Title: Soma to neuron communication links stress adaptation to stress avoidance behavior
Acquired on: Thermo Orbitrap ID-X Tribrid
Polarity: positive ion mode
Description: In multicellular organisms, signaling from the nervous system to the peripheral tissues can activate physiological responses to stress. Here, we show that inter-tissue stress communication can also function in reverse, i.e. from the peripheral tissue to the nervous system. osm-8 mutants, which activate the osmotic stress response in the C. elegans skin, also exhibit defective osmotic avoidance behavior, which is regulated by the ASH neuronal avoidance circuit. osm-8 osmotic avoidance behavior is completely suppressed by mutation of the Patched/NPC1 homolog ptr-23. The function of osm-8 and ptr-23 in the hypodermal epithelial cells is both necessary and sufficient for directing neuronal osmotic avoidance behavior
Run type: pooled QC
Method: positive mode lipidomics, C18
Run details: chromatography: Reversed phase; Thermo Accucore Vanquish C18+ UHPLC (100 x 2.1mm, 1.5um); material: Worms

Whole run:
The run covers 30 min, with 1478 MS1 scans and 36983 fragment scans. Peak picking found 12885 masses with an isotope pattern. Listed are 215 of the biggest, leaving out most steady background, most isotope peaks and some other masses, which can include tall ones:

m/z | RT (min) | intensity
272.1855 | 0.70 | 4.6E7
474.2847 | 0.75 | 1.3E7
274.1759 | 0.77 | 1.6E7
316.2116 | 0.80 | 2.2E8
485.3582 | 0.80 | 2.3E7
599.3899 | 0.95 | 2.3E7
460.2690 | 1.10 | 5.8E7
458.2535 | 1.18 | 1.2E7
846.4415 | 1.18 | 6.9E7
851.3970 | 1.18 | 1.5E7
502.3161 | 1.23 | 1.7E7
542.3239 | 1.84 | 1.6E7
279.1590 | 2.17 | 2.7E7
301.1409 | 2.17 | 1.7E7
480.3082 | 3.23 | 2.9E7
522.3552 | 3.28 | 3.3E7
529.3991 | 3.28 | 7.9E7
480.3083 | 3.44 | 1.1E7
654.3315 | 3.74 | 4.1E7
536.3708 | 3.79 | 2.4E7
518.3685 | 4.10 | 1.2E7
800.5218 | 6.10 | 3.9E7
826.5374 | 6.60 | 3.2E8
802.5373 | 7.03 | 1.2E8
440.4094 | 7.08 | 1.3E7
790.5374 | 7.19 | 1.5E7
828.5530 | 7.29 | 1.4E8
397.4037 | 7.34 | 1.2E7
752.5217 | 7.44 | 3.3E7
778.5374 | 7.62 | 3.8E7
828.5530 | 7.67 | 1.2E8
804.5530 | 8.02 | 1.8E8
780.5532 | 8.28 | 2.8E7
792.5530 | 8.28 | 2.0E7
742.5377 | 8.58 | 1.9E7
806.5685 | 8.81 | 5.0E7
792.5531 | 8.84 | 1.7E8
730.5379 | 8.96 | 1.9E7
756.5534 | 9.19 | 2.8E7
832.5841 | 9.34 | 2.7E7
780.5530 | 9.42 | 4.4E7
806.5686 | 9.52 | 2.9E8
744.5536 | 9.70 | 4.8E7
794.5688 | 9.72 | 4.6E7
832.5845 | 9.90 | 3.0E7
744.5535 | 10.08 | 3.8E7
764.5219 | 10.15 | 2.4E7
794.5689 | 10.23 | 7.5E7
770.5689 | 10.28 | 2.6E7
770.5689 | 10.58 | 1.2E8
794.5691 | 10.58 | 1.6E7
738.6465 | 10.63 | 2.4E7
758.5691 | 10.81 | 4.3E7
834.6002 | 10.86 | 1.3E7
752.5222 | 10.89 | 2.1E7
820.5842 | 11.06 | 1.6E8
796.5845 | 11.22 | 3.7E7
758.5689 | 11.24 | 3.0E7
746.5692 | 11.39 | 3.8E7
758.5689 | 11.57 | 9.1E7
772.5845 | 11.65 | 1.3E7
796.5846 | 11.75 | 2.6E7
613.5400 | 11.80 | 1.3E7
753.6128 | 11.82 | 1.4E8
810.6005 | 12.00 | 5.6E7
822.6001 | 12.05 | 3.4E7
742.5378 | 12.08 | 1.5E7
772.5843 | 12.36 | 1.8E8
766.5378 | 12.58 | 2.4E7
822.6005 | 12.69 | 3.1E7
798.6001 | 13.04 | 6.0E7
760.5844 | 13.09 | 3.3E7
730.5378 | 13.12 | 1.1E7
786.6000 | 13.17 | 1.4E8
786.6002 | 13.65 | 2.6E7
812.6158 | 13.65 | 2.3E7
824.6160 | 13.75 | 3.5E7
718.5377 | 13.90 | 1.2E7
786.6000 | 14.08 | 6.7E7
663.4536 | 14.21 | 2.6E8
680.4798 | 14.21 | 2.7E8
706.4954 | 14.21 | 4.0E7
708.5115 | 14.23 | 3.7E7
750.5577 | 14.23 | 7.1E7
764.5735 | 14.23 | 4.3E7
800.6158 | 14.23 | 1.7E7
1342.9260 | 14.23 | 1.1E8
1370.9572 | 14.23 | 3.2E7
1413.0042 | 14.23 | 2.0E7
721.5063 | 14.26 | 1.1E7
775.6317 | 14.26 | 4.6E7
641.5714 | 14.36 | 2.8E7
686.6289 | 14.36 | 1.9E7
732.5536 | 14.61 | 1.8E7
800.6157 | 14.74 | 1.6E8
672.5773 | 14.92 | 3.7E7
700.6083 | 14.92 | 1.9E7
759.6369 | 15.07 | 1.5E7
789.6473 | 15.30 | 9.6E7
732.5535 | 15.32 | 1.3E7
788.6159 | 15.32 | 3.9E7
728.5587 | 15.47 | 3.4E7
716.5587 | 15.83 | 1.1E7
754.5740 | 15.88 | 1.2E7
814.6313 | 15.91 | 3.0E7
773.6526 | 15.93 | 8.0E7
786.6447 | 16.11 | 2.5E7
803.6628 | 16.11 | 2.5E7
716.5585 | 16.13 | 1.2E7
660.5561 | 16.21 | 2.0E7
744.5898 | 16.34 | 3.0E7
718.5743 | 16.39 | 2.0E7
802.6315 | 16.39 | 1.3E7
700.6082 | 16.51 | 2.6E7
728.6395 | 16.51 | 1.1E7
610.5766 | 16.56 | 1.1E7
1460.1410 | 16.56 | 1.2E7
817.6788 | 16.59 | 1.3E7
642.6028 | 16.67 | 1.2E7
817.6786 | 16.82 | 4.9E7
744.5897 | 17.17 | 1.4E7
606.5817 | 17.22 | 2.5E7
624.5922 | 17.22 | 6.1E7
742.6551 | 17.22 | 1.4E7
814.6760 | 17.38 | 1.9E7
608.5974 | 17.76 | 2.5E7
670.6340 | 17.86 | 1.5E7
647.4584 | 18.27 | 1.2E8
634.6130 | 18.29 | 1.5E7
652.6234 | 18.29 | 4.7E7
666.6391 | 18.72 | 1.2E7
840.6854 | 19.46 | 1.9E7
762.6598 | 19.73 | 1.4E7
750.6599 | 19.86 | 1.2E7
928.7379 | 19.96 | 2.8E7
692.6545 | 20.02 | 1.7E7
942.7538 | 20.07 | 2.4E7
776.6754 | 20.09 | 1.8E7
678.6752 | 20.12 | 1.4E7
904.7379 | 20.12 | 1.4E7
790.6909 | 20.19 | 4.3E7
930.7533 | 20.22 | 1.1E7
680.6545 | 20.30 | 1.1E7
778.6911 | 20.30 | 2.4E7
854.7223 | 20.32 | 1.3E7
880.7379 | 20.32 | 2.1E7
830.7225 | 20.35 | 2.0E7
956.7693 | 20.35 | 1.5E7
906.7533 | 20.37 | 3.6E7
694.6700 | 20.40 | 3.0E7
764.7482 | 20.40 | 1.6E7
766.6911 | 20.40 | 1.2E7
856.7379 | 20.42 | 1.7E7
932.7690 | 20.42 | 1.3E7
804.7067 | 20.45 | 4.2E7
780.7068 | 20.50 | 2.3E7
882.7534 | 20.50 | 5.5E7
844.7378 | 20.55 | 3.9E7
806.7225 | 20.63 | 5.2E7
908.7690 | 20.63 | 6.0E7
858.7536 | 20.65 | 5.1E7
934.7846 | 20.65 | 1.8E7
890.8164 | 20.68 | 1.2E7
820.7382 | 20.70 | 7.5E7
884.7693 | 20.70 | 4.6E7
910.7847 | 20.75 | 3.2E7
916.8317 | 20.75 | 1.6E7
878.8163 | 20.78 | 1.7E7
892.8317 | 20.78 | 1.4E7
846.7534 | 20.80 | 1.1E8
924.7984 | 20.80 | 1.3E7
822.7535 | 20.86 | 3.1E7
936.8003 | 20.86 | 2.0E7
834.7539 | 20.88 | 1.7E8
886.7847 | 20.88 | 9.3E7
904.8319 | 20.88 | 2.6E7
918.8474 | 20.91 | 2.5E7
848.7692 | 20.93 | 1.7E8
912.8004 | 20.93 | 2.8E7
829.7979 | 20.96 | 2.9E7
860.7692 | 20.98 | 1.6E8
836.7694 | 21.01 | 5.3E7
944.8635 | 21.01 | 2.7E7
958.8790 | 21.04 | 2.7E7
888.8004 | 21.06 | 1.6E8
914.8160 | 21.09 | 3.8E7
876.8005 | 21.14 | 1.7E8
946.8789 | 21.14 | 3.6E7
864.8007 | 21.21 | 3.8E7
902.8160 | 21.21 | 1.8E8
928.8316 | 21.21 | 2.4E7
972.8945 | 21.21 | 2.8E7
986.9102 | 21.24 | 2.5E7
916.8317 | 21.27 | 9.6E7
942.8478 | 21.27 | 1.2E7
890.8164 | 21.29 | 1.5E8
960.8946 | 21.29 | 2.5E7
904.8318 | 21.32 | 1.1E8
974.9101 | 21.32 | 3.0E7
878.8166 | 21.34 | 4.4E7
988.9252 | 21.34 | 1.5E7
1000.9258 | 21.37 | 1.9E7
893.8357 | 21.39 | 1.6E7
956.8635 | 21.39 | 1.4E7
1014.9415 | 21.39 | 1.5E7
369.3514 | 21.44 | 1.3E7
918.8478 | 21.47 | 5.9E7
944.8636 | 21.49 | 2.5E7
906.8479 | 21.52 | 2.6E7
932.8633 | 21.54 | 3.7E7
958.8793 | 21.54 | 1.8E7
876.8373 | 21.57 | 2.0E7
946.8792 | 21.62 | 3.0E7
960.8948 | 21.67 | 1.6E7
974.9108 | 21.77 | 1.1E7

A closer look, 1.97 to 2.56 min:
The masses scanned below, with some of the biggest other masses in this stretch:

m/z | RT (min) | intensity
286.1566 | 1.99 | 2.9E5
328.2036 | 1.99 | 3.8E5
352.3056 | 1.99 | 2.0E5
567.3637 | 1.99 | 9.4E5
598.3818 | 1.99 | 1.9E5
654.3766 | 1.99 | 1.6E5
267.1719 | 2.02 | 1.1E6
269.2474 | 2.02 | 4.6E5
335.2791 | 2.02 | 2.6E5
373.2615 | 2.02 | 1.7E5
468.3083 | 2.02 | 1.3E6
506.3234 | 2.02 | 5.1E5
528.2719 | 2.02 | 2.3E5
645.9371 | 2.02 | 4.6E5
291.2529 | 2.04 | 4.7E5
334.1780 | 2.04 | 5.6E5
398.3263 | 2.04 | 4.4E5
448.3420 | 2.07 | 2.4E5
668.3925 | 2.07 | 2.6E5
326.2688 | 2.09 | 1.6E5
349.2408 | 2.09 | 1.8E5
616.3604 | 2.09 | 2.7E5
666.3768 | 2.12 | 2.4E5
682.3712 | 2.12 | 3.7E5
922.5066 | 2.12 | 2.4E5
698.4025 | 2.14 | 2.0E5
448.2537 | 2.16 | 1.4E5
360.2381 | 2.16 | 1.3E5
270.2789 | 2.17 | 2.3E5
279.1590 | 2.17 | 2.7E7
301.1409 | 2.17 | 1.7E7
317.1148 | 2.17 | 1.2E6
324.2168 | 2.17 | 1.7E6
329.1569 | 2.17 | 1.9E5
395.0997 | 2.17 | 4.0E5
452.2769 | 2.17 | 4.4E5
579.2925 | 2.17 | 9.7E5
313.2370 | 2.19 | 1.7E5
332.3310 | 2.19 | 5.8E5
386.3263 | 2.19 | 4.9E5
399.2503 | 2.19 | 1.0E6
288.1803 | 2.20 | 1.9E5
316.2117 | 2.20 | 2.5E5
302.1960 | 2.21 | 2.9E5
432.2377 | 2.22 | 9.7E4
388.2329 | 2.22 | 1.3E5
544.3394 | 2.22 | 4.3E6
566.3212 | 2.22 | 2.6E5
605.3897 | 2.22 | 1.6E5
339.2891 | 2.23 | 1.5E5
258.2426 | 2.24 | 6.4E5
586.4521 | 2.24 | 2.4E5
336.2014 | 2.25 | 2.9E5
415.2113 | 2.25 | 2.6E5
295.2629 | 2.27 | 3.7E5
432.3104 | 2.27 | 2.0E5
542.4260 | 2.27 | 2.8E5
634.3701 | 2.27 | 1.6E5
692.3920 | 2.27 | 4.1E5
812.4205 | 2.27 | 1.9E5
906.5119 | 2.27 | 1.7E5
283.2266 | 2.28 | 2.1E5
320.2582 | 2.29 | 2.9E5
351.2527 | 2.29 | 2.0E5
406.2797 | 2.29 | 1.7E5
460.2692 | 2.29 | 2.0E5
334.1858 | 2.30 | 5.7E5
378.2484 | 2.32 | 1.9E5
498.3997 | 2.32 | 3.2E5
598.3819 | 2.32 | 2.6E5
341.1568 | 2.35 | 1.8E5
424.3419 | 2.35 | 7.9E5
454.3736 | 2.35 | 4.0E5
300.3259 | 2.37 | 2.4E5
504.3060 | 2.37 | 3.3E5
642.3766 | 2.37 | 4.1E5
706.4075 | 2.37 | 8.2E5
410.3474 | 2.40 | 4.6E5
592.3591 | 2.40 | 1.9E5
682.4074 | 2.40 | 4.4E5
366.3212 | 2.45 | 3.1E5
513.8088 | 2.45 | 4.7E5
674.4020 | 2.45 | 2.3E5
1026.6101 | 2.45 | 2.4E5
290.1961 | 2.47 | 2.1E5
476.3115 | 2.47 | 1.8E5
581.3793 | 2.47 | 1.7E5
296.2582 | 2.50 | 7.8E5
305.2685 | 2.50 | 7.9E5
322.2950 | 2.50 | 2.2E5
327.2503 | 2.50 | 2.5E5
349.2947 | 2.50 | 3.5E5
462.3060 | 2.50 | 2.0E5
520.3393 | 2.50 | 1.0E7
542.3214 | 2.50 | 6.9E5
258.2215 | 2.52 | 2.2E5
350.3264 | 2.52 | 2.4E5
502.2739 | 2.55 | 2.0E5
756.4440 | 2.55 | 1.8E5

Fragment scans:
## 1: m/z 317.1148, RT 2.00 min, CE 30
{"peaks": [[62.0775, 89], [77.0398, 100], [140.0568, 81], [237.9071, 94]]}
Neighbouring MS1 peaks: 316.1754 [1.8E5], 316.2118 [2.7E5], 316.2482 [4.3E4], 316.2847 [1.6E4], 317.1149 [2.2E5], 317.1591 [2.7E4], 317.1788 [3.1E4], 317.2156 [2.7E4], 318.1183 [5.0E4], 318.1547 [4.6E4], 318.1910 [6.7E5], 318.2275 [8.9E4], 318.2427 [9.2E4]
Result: Composition C16H22KO4+; not identified further. Another ion of the same compound would help confirm this. Some main peaks are unassigned, so the spectrum may be mixed.

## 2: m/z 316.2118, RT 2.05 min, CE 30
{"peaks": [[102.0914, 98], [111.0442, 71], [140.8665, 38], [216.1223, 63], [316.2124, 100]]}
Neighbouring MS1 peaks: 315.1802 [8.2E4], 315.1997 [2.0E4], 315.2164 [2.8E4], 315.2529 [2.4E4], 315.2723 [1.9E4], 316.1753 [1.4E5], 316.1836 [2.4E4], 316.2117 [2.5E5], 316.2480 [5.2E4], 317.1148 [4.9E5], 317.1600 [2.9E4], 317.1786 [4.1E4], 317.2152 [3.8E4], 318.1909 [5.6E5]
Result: Ion formula probably C16H30NO5+.
Structure candidates for C16H29NO5 [M+H]+, most likely first: COC(=O)CCC(=O)OCCN1C(C)(C)CC(O)CC1(C)C: 26%; other: 74%
Fragment ions: 316.2124 = precursor; 216.1223 = C10H18NO4+ (loss of C6H12O); 111.0442 = C6H7O2+; 102.0914 = C5H12NO+

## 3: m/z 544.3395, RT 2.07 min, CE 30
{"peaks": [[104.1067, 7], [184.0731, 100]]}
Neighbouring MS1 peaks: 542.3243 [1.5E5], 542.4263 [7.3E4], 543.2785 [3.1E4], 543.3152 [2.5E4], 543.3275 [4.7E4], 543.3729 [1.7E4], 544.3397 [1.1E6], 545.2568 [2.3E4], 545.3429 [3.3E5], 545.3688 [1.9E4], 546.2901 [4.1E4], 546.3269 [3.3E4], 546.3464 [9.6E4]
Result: Fragments are those of a lysophosphatidylcholine. Mass fits LPC 20:4, C28H50NO7P, as [M+H]+. The chain is known only by its carbons and double bonds.
Fragment ions: 184.0731 = C5H15NO4P+; 104.1067 = C5H14NO+

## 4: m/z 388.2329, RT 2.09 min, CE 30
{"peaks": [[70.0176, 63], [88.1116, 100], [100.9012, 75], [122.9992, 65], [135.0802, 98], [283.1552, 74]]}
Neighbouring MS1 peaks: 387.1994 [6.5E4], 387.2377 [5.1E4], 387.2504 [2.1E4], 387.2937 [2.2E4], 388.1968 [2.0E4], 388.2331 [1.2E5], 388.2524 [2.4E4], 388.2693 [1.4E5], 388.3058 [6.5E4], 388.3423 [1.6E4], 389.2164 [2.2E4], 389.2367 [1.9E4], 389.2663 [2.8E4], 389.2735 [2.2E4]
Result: Ion formula probably C19H34NO7+. Another ion of the same compound would help confirm this. The spectrum may be mixed.
Fragment ions: 283.1552 = C18H21NO2+•; 135.0802 = C9H11O+; 88.1116 = C5H14N+

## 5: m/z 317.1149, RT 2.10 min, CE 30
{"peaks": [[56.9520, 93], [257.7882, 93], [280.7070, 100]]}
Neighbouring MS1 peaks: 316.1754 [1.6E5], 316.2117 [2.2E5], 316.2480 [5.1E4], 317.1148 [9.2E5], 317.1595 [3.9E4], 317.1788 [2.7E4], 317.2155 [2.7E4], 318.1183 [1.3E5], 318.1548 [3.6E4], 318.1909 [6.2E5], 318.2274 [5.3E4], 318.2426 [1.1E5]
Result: Composition C16H22KO4+; not identified further. Another ion of the same compound would help confirm this. Some main peaks are unassigned, so the spectrum may be mixed.

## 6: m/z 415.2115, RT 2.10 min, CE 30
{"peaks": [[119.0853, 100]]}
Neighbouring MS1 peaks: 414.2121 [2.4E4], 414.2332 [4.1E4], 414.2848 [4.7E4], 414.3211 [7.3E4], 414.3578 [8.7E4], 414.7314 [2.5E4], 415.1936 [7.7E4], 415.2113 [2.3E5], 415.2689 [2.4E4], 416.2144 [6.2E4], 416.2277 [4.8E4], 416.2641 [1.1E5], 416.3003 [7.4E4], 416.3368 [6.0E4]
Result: Ion formula probably C24H31O6+. A better scan would help confirm this.
Structure candidates, most likely first: Schizandrin, COc1cc2c(c(OC)c1OC)-c1c(cc(OC)c(OC)c1OC)CC(C)(O)C(C)C2 as [M+H-H2O]+: 21%; CCc1ccc(C2OC3COC(c4ccc(CC)cc4)OC3C(C(O)CO)O2)cc1 as [M+H]+: 3%; other: 76%
Fragment ions: 119.0853 = C9H11+

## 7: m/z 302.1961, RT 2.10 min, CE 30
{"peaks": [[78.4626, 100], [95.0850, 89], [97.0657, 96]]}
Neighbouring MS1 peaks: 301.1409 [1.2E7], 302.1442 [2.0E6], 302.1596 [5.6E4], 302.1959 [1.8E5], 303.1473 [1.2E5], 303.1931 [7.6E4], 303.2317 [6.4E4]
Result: Ion formula probably C15H28NO5+. A better scan would help confirm this. The spectrum may be mixed.

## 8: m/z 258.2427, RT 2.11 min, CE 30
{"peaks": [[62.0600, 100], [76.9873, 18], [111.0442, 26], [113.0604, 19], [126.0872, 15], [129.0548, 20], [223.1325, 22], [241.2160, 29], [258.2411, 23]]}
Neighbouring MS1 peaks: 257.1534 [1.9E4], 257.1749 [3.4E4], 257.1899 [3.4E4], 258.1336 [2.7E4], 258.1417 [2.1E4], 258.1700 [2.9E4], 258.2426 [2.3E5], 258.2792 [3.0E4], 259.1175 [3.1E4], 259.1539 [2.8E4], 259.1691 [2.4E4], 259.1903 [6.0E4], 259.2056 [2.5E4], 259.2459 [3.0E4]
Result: N-acylethanolamine; NAE 13:0; C15H31NO2; [M+H]+. Branching and the place of the chain on the backbone are not determined.
Fragment ions: 258.2411 = precursor; 241.2160 = C15H29O2+ (loss of NH3); 113.0604 = C6H9O2+; 62.0600 = C2H8NO+ (loss of C13H24O)

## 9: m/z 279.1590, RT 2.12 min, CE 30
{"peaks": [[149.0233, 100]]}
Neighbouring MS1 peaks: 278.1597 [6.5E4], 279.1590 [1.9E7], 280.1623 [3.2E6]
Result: Elutes with scan 1, and the two masses fit one molecule, C16H22O4, as [M+K]+ there and [M+H]+ here. Tentatively Dibutyl phthalate, CCCCOC(=O)c1ccccc1C(=O)OCCCC or a related isomer (C16H22O4, [M+H]+).
Fragment ions: 149.0233 = C8H5O3+ (loss of C8H18O)

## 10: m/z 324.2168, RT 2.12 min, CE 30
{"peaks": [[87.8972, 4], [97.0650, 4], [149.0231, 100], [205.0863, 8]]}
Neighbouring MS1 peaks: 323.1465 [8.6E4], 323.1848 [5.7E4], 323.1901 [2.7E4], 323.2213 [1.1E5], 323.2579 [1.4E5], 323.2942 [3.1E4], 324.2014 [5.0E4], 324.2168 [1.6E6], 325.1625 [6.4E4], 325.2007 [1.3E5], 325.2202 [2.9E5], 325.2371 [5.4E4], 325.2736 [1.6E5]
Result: Composition C18H30NO4+; not identified further. Class: Benzene and substituted derivatives.
Fragment ions: 149.0231 = C8H5O3+; 97.0650 = C6H9O+

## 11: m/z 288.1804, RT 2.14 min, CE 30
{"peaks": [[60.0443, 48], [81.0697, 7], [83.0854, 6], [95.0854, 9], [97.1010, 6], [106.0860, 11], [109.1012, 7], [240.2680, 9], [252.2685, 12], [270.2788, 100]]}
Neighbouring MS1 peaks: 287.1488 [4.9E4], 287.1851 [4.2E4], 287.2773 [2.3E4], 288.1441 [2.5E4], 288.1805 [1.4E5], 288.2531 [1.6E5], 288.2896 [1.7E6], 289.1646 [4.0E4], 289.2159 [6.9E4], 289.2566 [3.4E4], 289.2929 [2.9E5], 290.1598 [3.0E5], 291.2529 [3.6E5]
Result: Ion formula probably C14H26NO5+. A better scan would help confirm this. Some main peaks are unassigned, so the spectrum may be mixed. The spectrum may be mixed.

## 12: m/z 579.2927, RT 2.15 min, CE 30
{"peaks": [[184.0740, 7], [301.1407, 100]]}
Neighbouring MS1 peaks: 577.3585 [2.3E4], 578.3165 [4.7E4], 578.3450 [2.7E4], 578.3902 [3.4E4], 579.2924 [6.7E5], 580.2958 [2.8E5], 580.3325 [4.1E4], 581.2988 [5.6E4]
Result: Comes out with scan 9, and together they fit one molecule, C16H22O4, as [M+H]+ there and [2M+Na]+ here. So this ion is probably C32H44NaO8+.
Fragment ions: 301.1407 = C16H22NaO4+

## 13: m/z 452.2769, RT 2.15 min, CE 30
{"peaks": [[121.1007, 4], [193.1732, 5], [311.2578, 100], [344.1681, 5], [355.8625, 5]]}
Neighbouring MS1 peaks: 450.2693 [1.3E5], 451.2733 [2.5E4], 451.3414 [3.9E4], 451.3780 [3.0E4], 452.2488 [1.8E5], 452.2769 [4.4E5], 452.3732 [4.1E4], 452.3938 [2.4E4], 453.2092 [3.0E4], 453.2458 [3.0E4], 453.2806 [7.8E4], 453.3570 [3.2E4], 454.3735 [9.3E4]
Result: lysophosphatidylethanolamine; LPE 16:1; C21H42NO7P; [M+H]+. The chain is known only by its carbons and double bonds.
Fragment ions: 311.2578 = C19H35O3+ (loss of C2H8NO4P); 121.1007 = C9H13+

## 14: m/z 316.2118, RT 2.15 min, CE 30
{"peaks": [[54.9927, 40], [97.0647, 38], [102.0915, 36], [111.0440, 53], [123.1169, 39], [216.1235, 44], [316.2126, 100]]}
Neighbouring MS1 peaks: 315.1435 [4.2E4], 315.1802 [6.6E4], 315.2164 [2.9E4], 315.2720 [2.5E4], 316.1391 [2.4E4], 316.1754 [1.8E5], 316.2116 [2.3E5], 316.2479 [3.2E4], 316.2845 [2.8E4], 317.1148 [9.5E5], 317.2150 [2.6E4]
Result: Tentatively COC(=O)CCC(=O)OCCN1C(C)(C)CC(O)CC1(C)C (C16H29NO5, [M+H]+). The spectrum may be mixed.
Structure candidates for C16H29NO5 [M+H]+, most likely first: COC(=O)CCC(=O)OCCN1C(C)(C)CC(O)CC1(C)C: 63%; other: 37%
Fragment ions: 316.2126 = precursor; 216.1235 = C10H18NO4+ (loss of C6H12O); 123.1169 = C9H15+ (loss of C7H15NO5); 111.0440 = C6H7O2+; 102.0915 = C5H12NO+; 97.0647 = C6H9O+

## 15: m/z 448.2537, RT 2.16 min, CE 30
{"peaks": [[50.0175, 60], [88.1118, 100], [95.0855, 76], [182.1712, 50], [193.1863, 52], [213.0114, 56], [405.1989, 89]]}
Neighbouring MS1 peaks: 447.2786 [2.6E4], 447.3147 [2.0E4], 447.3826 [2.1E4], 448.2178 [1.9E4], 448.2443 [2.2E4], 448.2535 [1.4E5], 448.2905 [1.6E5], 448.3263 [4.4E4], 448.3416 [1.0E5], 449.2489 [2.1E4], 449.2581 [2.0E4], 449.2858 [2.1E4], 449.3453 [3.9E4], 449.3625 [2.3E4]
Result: Composition C21H38NO9+; not identified further. A better scan would help confirm this. The spectrum may be mixed.
Fragment ions: 405.1989 = C18H31NO9+•; 95.0855 = C7H11+; 88.1118 = C5H14N+

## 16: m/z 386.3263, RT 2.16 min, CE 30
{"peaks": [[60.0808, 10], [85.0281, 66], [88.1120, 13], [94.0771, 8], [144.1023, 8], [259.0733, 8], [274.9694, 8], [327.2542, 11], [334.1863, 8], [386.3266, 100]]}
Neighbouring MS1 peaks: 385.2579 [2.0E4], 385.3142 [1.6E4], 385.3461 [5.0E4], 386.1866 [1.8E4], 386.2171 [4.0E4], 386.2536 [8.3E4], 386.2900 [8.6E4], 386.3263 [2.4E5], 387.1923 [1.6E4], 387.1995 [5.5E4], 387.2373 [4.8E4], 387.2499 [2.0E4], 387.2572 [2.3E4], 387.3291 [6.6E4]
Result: acylcarnitine; CAR 15:0; C22H43NO4; [M+H]+.
Fragment ions: 386.3266 = precursor; 144.1023 = C7H14NO2+; 88.1120 = C5H14N+; 85.0281 = C4H5O2+; 60.0808 = C3H10N+

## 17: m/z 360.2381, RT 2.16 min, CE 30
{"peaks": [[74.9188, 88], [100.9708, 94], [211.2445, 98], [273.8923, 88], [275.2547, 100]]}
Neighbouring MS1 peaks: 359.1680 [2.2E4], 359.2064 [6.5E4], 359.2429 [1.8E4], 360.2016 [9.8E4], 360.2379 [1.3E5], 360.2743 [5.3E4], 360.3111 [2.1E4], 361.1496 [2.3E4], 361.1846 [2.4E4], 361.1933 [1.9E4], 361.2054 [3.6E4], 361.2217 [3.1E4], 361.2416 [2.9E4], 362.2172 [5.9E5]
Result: Ion formula probably C18H34NO6+. A better scan would help confirm this. Some main peaks are unassigned, so the spectrum may be mixed. The spectrum may be mixed.

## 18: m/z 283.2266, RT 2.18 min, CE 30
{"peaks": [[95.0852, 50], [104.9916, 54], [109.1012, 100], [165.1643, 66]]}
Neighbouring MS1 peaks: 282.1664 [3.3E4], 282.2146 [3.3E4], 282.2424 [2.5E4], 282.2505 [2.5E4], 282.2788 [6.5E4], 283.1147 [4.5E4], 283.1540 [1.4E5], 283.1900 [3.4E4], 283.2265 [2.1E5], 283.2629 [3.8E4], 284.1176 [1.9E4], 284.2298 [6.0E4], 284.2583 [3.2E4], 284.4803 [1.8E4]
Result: Composition C17H31O3+; not identified further.
Structure candidates for C17H30O3 [M+H]+, most likely first: [(4E)-5,9-dimethyldeca-4,8-dienyl] 2-methylpropyl carbonate, CC(C)=CCCC(C)=CCCCOC(=O)OCC(C)C: 9%; CC=CCCC(C)=CCCC(C)OC(=O)OCC(C)C: 5%; other: 86%
Fragment ions: 165.1643 = C12H21+ (loss of C5H10O3); 109.1012 = C8H13+ (loss of C9H18O3); 95.0852 = C7H11+ (loss of C10H20O3)

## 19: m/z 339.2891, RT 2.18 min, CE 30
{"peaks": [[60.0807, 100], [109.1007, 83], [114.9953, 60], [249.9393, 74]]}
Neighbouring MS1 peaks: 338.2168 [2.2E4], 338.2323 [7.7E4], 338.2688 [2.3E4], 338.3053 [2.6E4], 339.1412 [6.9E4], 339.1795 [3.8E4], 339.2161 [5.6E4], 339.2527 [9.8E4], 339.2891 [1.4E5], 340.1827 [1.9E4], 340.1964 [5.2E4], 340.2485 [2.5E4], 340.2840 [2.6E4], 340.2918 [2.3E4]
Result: Composition C21H39O3+; not identified further. A better scan would help confirm this. Some main peaks are unassigned, so the spectrum may be mixed. The spectrum may be mixed.

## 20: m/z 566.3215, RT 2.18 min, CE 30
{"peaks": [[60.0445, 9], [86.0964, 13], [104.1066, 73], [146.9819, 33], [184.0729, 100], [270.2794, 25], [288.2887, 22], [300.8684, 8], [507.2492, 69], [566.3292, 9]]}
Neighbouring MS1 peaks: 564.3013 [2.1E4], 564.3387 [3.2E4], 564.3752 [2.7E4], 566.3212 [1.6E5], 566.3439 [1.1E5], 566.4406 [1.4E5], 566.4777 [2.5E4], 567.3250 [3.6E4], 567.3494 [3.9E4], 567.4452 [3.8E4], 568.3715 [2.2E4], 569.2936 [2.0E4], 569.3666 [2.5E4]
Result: Appears at about the same time as scan 3, and together they fit one molecule, C28H50NO7P, as [M+H]+ there and [M+Na]+ here. So this ion is probably C28H50NNaO7P+.
Fragment ions: 288.2887 = C17H38NO2+; 270.2794 = C17H36NO+; 146.9819 = C2H5NaO4P+; 104.1066 = C5H14NO+; 86.0964 = C5H12N+; 60.0445 = C2H6NO+

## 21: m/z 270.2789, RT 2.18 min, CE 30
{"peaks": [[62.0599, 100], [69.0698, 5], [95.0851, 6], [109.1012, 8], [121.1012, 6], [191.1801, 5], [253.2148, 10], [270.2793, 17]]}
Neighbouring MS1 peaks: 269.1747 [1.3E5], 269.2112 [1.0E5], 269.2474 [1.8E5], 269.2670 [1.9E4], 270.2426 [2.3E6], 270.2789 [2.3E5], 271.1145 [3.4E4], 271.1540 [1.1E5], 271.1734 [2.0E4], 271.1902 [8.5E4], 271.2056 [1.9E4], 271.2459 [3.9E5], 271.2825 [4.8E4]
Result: Composition C17H36NO+; not identified further.
Structure candidates for C17H35NO [M+H]+, most likely first: 2-(pentadec-1-enylamino)ethanol, CCCCCCCCCCCCCC=CNCCO: 18%; other: 82%
Fragment ions: 270.2793 = precursor; 121.1012 = C9H13+; 109.1012 = C8H13+; 95.0851 = C7H11+; 69.0698 = C5H9+; 62.0599 = C2H8NO+

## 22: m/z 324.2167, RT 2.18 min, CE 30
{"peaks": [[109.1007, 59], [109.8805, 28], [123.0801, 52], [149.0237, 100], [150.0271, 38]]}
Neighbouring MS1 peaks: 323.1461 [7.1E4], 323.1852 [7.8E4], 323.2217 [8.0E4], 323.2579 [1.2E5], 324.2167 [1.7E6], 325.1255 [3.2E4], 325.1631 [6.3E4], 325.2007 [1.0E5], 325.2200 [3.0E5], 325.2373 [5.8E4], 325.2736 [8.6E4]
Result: Composition C18H30NO4+; not identified further.
Structure candidates for C18H26O4 [M+NH4]+, most likely first: Dipentyl phthalate, CCCCCOC(=O)c1ccccc1C(=O)OCCCCC: 26%; other: 74%
Fragment ions: 149.0237 = C8H5O3+; 123.0801 = C8H11O+; 109.1007 = C8H13+

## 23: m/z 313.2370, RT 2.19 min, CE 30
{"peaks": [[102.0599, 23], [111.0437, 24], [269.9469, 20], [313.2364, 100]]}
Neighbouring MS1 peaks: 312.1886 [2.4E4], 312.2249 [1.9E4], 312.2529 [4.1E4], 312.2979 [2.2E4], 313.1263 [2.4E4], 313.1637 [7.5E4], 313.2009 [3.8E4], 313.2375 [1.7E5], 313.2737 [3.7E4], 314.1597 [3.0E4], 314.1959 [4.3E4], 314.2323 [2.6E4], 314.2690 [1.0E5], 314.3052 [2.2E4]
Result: Ion formula probably C18H33O4+. A better scan would help confirm this.

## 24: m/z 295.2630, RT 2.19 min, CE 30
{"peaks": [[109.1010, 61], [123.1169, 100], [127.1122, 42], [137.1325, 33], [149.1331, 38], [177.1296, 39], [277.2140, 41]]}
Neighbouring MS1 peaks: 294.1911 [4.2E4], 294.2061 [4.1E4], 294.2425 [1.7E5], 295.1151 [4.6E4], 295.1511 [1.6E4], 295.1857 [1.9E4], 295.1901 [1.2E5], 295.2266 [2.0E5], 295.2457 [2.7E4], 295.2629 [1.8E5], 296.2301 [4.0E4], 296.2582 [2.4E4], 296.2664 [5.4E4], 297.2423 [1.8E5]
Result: Composition C19H35O2+; not identified further.
Fragment ions: 149.1331 = C11H17+ (loss of C8H18O2); 137.1325 = C10H17+ (loss of C9H18O2); 127.1122 = C8H15O+ (loss of C11H20O); 123.1169 = C9H15+ (loss of C10H20O2); 109.1010 = C8H13+ (loss of C11H22O2)

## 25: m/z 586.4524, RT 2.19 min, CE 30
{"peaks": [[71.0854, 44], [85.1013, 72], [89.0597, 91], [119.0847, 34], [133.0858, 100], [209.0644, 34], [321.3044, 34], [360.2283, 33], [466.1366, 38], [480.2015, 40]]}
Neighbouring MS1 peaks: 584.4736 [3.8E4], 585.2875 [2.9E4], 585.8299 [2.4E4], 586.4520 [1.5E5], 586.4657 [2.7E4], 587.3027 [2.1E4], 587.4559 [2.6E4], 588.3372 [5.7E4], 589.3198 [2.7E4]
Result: C29H64NO10+; most likely C29H60O10 as [M+NH4]+. No structure assigned.
Structure candidates for C29H60O10 [M+NH4]+, most likely first: CCCCCCCCCCCOCCOCCOCCOCCOCCOCCOCCOCCOCCO: 50%; other: 50%
Fragment ions: 209.0644 = C7H13O7+; 133.0858 = C6H13O3+; 119.0847 = C9H11+; 89.0597 = C4H9O2+; 85.1013 = C6H13+; 71.0854 = C5H11+

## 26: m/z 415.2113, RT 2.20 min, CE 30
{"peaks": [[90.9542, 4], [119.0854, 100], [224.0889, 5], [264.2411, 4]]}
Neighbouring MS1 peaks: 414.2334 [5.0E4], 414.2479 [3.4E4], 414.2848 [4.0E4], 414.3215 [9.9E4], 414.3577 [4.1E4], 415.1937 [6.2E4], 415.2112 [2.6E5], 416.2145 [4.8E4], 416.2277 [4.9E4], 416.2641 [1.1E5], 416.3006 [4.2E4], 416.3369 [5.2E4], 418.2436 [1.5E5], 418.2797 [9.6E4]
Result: Composition C24H31O6+; not identified further. A better scan would help confirm this.
Structure candidates, most likely first: Schizandrin, COc1cc2c(c(OC)c1OC)-c1c(cc(OC)c(OC)c1OC)CC(C)(O)C(C)C2 as [M+H-H2O]+: 23%; Dimethyldibenzylidene sorbitol, Cc1ccc(C2OC3COC(c4ccc(C)c(C)c4)OC3C(C(O)CO)O2)cc1C as [M+H]+: 5%; CCc1ccc(C2OC3COC(c4ccc(CC)cc4)OC3C(C(O)CO)O2)cc1 as [M+H]+: 3%; other: 69%
Fragment ions: 119.0854 = C9H11+

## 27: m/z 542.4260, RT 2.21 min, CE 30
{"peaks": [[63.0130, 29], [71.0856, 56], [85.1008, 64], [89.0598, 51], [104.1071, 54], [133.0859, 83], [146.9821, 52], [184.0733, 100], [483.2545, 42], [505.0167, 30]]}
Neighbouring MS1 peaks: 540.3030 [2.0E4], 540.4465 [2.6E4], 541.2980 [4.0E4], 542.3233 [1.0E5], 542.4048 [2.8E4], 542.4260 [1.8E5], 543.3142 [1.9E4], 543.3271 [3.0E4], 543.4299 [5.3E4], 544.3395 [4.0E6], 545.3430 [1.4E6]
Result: Fragments with one fitting formula: 133.0859 C6H13O3+, 104.1071 C5H14NO+, 89.0598 C4H9O2+, 85.1008 C6H13+, 71.0856 C5H11+. No confident formula. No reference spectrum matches.

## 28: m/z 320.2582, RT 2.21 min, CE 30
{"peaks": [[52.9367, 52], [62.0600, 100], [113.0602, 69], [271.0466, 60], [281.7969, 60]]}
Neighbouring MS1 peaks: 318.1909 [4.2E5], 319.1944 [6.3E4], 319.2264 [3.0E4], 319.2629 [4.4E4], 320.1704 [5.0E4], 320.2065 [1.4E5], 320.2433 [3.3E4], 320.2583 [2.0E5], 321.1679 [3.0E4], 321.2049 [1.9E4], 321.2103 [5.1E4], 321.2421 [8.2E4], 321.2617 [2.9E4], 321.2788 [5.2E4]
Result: Ion formula probably C20H34NO2+. Some main peaks are unassigned, so the spectrum may be mixed. The spectrum may be mixed.

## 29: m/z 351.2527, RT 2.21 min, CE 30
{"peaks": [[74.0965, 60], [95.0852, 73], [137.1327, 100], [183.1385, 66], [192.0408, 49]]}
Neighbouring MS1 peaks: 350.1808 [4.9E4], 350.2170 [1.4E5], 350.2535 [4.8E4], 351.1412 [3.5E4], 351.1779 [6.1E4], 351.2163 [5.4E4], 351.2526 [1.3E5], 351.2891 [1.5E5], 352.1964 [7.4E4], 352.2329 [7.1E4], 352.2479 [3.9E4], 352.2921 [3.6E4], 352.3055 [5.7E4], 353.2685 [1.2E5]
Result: Ion formula probably C21H35O4+. The spectrum may be mixed.
Fragment ions: 183.1385 = C11H19O2+ (loss of C10H16O2); 137.1327 = C10H17+; 95.0852 = C7H11+

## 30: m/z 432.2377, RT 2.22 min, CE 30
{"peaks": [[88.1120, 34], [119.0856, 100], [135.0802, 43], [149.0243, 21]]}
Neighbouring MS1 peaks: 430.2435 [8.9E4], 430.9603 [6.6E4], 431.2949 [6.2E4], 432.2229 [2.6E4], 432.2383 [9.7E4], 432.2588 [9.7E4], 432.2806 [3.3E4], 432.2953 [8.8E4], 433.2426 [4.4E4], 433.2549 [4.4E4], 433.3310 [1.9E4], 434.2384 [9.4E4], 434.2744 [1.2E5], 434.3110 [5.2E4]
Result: Ion formula probably C24H34NO6+. The spectrum may be mixed.
Fragment ions: 135.0802 = C9H11O+; 119.0856 = C9H11+; 88.1120 = C5H14N+

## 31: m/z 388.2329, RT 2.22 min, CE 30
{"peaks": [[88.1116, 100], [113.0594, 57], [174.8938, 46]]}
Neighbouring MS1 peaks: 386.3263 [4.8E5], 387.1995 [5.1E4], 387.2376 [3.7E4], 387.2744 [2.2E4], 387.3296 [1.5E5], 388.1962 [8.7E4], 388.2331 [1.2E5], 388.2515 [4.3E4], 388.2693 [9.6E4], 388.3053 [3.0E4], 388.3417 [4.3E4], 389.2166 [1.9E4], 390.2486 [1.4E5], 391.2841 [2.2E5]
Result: Ion formula probably C19H34NO7+. Another ion of the same compound would help confirm this. The spectrum may be mixed.
Fragment ions: 113.0594 = C6H9O2+; 88.1116 = C5H14N+

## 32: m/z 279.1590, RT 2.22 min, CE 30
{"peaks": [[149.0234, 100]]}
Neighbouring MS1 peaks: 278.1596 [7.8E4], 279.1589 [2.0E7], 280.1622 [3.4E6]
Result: This mass peaks at the same time as that of scan 1, and the two masses fit one molecule, C16H22O4, as [M+K]+ there and [M+H]+ here. That would make the ion C16H23O4+.
Structure candidates for C16H22O4 [M+H]+, most likely first: Dibutyl phthalate, CCCCOC(=O)c1ccccc1C(=O)OCCCC: 32%; Butyl isobutyl phthalate, CCCCOC(=O)c1ccccc1C(=O)OCC(C)C: 7%; Octyl hydrogen phthalate, CCCCCCCCOC(=O)c1ccccc1C(=O)O: 6%; Diisobutyl phthalate, CC(C)COC(=O)c1ccccc1C(=O)OCC(C)C: 3%; other: 52%
Fragment ions: 149.0234 = C8H5O3+ (loss of C8H18O)

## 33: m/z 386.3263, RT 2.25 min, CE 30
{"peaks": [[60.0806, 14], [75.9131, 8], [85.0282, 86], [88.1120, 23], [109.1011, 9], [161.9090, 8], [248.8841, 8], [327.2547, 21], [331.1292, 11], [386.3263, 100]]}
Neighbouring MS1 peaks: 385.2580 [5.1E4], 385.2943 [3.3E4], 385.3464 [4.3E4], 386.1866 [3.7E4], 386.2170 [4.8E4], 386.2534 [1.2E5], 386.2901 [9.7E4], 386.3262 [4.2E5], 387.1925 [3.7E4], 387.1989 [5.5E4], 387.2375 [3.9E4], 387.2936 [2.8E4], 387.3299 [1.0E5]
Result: Composition C22H44NO4+; not identified further. Class: Fatty Acyls.
Fragment ions: 386.3263 = precursor; 109.1011 = C8H13+; 88.1120 = C5H14N+; 85.0282 = C4H5O2+; 60.0806 = C3H10N+

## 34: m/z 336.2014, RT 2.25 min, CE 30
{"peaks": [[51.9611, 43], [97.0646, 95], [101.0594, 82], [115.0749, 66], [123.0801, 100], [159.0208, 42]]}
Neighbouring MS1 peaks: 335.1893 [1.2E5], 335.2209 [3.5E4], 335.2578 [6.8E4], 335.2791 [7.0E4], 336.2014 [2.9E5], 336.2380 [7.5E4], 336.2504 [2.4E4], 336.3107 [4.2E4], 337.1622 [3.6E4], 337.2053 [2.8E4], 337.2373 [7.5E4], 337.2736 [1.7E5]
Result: Composition C15H30NO7+; not identified further.
Fragment ions: 123.0801 = C8H11O+; 115.0749 = C6H11O2+; 101.0594 = C5H9O2+; 97.0646 = C6H9O+

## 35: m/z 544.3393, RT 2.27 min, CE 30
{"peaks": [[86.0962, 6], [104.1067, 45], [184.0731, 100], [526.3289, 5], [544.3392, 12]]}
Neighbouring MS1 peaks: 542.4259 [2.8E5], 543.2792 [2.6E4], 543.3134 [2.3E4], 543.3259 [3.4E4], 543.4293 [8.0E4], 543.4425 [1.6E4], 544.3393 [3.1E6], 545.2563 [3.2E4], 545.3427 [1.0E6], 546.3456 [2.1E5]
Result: LPC 20:4, C28H50NO7P, [M+H]+; lysophosphatidylcholine by its class-specific fragments. The chain is known only by its carbons and double bonds.
Fragment ions: 544.3392 = precursor; 526.3289 = C28H49NO6P+ (loss of H2O); 184.0731 = C5H15NO4P+; 104.1067 = C5H14NO+; 86.0962 = C5H12N+

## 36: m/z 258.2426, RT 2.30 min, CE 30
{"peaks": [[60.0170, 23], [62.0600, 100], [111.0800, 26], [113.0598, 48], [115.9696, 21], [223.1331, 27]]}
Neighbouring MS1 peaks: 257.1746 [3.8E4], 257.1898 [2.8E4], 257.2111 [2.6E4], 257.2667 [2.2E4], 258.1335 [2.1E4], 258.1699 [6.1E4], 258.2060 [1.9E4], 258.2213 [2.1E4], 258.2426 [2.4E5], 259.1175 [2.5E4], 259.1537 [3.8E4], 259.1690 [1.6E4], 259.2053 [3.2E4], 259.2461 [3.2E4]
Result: Lipid: NAE 13:0 (C15H31NO2, [M+H]+). The spectrum gives chain length, not branching or attachment site.
Fragment ions: 113.0598 = C6H9O2+; 111.0800 = C7H11O+; 62.0600 = C2H8NO+ (loss of C13H24O)

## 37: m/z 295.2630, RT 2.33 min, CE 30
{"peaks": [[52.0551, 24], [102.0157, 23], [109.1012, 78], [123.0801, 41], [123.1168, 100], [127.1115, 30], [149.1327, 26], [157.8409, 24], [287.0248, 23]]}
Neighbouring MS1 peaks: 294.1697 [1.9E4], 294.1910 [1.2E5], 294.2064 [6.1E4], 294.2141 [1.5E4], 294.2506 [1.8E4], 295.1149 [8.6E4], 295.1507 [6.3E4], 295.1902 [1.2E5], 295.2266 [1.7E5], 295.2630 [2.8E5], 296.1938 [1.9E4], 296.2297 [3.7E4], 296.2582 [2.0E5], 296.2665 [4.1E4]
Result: Composition C19H35O2+; not identified further.
Fragment ions: 149.1327 = C11H17+ (loss of C8H18O2); 127.1115 = C8H15O+ (loss of C11H20O); 123.1168 = C9H15+ (loss of C10H20O2); 123.0801 = C8H11O+ (loss of C11H24O); 109.1012 = C8H13+ (loss of C11H22O2)

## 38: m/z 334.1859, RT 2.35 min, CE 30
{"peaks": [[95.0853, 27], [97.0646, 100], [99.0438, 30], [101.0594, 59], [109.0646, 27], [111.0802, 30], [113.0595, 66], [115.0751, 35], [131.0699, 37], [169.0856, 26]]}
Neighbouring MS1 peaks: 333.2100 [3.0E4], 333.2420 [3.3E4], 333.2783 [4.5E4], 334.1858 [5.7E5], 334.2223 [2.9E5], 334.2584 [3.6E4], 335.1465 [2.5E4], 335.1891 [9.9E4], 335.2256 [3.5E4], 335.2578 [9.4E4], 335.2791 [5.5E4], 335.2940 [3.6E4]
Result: Composition C15H28NO7+; not identified further.
Fragment ions: 169.0856 = C9H13O3+ (loss of C6H15NO4); 131.0699 = C6H11O3+; 115.0751 = C6H11O2+; 113.0595 = C6H9O2+; 111.0802 = C7H11O+; 109.0646 = C7H9O+; 101.0594 = C5H9O2+; 99.0438 = C5H7O2+; 97.0646 = C6H9O+; 95.0853 = C7H11+

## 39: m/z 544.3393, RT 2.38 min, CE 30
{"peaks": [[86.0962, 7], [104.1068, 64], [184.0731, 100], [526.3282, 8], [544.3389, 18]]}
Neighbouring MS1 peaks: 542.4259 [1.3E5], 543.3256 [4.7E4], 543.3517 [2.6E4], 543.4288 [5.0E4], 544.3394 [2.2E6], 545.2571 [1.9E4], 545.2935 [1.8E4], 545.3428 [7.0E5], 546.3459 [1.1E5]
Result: Lipid: LPC 20:4 (C28H50NO7P, [M+H]+).
Fragment ions: 544.3389 = precursor; 526.3282 = C28H49NO6P+ (loss of H2O); 184.0731 = C5H15NO4P+; 104.1068 = C5H14NO+; 86.0962 = C5H12N+

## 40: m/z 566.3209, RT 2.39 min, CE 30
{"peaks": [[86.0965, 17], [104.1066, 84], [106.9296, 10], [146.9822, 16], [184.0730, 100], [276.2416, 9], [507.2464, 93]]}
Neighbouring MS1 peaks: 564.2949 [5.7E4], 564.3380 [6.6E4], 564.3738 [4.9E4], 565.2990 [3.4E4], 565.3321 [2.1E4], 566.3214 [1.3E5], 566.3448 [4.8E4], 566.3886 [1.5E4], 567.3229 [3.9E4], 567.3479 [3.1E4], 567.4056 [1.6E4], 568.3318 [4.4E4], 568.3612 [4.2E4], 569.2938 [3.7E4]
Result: This mass peaks at the same time as that of scan 3, and together they fit one molecule, C28H50NO7P, as [M+H]+ there and [M+Na]+ here. So this ion is probably C28H50NNaO7P+.
Fragment ions: 507.2464 = C25H41NaO7P+ (loss of C3H9N); 146.9822 = C2H5NaO4P+; 104.1066 = C5H14NO+; 86.0965 = C5H12N+

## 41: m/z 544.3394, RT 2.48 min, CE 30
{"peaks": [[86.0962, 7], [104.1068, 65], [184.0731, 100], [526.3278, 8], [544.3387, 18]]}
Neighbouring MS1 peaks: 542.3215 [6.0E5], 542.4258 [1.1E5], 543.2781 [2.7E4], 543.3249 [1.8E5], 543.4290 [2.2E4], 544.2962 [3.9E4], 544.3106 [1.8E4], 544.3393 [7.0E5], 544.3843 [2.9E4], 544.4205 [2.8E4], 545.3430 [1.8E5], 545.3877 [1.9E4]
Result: Lipid: LPC 20:4 (C28H50NO7P, [M+H]+).
Fragment ions: 544.3387 = precursor; 526.3278 = C28H49NO6P+ (loss of H2O); 184.0731 = C5H15NO4P+; 104.1068 = C5H14NO+; 86.0962 = C5H12N+

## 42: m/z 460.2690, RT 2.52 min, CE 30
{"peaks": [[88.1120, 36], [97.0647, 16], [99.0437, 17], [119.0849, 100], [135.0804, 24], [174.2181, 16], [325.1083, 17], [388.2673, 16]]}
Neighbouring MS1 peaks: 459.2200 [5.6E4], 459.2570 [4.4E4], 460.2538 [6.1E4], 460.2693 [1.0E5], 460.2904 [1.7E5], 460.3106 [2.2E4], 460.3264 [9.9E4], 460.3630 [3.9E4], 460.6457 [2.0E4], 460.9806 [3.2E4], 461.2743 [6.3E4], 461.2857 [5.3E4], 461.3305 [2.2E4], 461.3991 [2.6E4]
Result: Ion formula probably C26H38NO6+. A better scan would help confirm this. The spectrum may be mixed.
Fragment ions: 135.0804 = C9H11O+; 119.0849 = C9H11+; 99.0437 = C5H7O2+; 97.0647 = C6H9O+

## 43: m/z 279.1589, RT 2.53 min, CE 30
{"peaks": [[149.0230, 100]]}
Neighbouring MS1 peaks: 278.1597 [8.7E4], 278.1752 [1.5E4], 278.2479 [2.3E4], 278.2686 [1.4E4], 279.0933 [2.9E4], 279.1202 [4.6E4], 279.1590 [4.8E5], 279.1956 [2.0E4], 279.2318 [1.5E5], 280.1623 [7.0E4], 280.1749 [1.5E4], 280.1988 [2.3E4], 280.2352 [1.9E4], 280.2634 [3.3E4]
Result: This mass peaks at the same time as that of scan 1, and the two masses fit one molecule, C16H22O4, as [M+K]+ there and [M+H]+ here. That would make the ion C16H23O4+.
Fragment ions: 149.0230 = C8H5O3+ (loss of C8H18O)

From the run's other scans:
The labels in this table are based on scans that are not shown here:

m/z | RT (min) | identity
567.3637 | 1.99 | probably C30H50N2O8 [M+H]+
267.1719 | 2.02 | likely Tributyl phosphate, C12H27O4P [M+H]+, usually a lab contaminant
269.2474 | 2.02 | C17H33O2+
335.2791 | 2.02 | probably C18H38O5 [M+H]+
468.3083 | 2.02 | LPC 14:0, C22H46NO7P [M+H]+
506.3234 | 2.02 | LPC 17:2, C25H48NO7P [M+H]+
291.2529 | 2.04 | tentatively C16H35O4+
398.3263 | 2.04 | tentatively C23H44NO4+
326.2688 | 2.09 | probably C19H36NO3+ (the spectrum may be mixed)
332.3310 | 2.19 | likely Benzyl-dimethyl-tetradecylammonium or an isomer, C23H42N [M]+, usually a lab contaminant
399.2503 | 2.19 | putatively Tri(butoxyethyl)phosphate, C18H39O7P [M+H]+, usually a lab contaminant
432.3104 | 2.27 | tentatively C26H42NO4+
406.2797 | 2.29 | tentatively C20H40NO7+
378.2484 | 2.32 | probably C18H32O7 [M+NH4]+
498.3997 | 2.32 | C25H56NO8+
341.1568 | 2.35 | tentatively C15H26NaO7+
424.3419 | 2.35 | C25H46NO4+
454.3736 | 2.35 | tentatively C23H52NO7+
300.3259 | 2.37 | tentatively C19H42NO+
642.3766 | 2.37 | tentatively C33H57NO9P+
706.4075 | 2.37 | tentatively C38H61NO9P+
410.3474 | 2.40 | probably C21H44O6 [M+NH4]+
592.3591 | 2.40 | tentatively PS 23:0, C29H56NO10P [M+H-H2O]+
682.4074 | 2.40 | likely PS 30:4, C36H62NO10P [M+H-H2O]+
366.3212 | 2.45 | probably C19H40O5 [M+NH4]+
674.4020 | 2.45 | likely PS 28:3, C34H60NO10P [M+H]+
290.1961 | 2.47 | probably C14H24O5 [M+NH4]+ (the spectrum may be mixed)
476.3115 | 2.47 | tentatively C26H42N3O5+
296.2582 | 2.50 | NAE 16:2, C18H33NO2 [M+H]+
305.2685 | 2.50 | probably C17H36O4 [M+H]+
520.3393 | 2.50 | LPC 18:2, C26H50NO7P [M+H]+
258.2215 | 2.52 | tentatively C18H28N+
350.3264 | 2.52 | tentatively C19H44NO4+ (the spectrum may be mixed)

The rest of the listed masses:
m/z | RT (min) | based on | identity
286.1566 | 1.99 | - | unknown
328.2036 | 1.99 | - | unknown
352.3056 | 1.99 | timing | probably [M+NH4]+ of the molecule that gives 335.2791 (C18H38O5)
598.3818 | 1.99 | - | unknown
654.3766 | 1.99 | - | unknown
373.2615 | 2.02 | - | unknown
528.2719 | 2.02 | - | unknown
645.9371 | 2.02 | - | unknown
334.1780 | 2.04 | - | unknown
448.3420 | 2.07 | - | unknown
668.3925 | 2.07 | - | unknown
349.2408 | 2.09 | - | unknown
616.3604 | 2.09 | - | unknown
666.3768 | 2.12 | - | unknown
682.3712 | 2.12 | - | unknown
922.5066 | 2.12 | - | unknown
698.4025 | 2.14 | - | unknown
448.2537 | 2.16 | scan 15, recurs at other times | probably C21H38NO9+ (the spectrum may be mixed) (perhaps background, or a peak's tail)
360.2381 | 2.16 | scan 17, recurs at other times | tentatively C18H34NO6+ (the spectrum may be mixed) (perhaps background, or a peak's tail)
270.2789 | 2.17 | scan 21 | C17H36NO+
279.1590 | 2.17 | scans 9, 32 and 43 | tentatively Dibutyl phthalate or an isomer, C16H22O4 [M+H]+, usually a lab contaminant
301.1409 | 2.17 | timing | probably [M+Na]+ of the molecule that gives 279.1590 (tentatively Dibutyl phthalate or an isomer), usually a lab contaminant
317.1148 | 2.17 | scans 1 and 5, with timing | probably [M+K]+ of the molecule that gives 279.1590 (tentatively Dibutyl phthalate or an isomer), usually a lab contaminant
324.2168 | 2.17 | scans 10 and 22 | C18H30NO4+
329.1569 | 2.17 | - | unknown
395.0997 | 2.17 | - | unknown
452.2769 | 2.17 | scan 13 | LPE 16:1, C21H42NO7P [M+H]+
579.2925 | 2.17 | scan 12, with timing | probably [2M+Na]+ of the molecule that gives 279.1590 (tentatively Dibutyl phthalate or an isomer), usually a lab contaminant
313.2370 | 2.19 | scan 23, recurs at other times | tentatively C18H33O4+ (perhaps background, or a peak's tail)
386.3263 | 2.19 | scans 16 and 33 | CAR 15:0, C22H43NO4 [M+H]+
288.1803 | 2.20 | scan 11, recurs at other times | tentatively C14H26NO5+ (the spectrum may be mixed) (perhaps background, or a peak's tail)
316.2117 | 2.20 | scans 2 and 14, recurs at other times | tentatively COC(=O)CCC(=O)OCCN1C(C)(C)CC(O)CC1(C)C, C16H29NO5 [M+H]+ (the spectrum may be mixed), usually a lab contaminant (perhaps background, or a peak's tail)
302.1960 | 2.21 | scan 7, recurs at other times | tentatively C15H28NO5+ (the spectrum may be mixed) (perhaps background, or a peak's tail)
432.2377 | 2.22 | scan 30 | tentatively C24H34NO6+ (the spectrum may be mixed)
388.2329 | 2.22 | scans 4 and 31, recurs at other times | tentatively C19H34NO7+ (the spectrum may be mixed) (perhaps background, or a peak's tail)
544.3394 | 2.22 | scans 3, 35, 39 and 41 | LPC 20:4, C28H50NO7P [M+H]+
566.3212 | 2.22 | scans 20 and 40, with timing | probably [M+Na]+ of the molecule that gives 544.3394 (LPC 20:4)
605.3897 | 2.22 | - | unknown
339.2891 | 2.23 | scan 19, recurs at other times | probably C21H39O3+ (the spectrum may be mixed) (perhaps background, or a peak's tail)
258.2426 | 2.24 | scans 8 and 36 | NAE 13:0, C15H31NO2 [M+H]+
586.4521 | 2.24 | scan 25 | probably C29H60O10 [M+NH4]+
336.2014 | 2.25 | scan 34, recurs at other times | C15H30NO7+ (perhaps background, or a peak's tail)
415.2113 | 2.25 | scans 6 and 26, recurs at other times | tentatively C24H31O6+ (perhaps background, or a peak's tail)
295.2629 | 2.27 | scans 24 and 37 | C19H35O2+
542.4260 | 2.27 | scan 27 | unknown
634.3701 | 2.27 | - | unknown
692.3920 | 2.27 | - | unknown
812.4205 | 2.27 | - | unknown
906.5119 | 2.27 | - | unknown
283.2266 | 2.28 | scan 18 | C17H31O3+
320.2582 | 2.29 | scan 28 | tentatively C20H34NO2+ (the spectrum may be mixed)
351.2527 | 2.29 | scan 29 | tentatively C21H35O4+ (the spectrum may be mixed)
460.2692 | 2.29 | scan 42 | tentatively C26H38NO6+ (the spectrum may be mixed)
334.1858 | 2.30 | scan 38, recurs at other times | C15H28NO7+ (perhaps background, or a peak's tail)
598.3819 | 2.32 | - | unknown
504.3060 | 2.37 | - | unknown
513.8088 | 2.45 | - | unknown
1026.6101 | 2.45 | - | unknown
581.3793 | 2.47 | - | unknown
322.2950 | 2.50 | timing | probably [M+NH4]+ of the molecule that gives 305.2685 (C17H36O4)
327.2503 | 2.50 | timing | probably [M+Na]+ of the molecule that gives 305.2685 (C17H36O4)
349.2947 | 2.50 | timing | probably [M+H]+ of the molecule that gives 366.3212 (C19H40O5)
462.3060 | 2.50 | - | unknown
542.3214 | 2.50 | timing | probably [M+Na]+ of the molecule that gives 520.3393 (LPC 18:2)
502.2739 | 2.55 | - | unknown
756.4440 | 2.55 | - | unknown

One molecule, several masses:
- At 2.02 min, 2 masses probably come from one molecule, C18H38O5: 335.2791 [M+H]+ and 352.3056 [M+NH4]+.
- At 2.17 min, 4 masses probably come from one molecule, tentatively Dibutyl phthalate or an isomer (C16H22O4), usually a lab contaminant: 279.1590 [M+H]+, 301.1409 [M+Na]+, 317.1148 [M+K]+ and 579.2925 [2M+Na]+.
- At 2.22 min, 2 masses probably come from one molecule, LPC 20:4 (C28H50NO7P): 544.3394 [M+H]+ and 566.3212 [M+Na]+.
- At 2.45 min, 2 masses probably come from one molecule, C19H40O5: 366.3212 [M+NH4]+ and 349.2947 [M+H]+.
- At 2.50 min, 2 masses probably come from one molecule, LPC 18:2 (C26H50NO7P): 520.3393 [M+H]+ and 542.3214 [M+Na]+.
- At 2.50 min, 3 masses probably come from one molecule, C17H36O4: 305.2685 [M+H]+, 327.2503 [M+Na]+ and 322.2950 [M+NH4]+.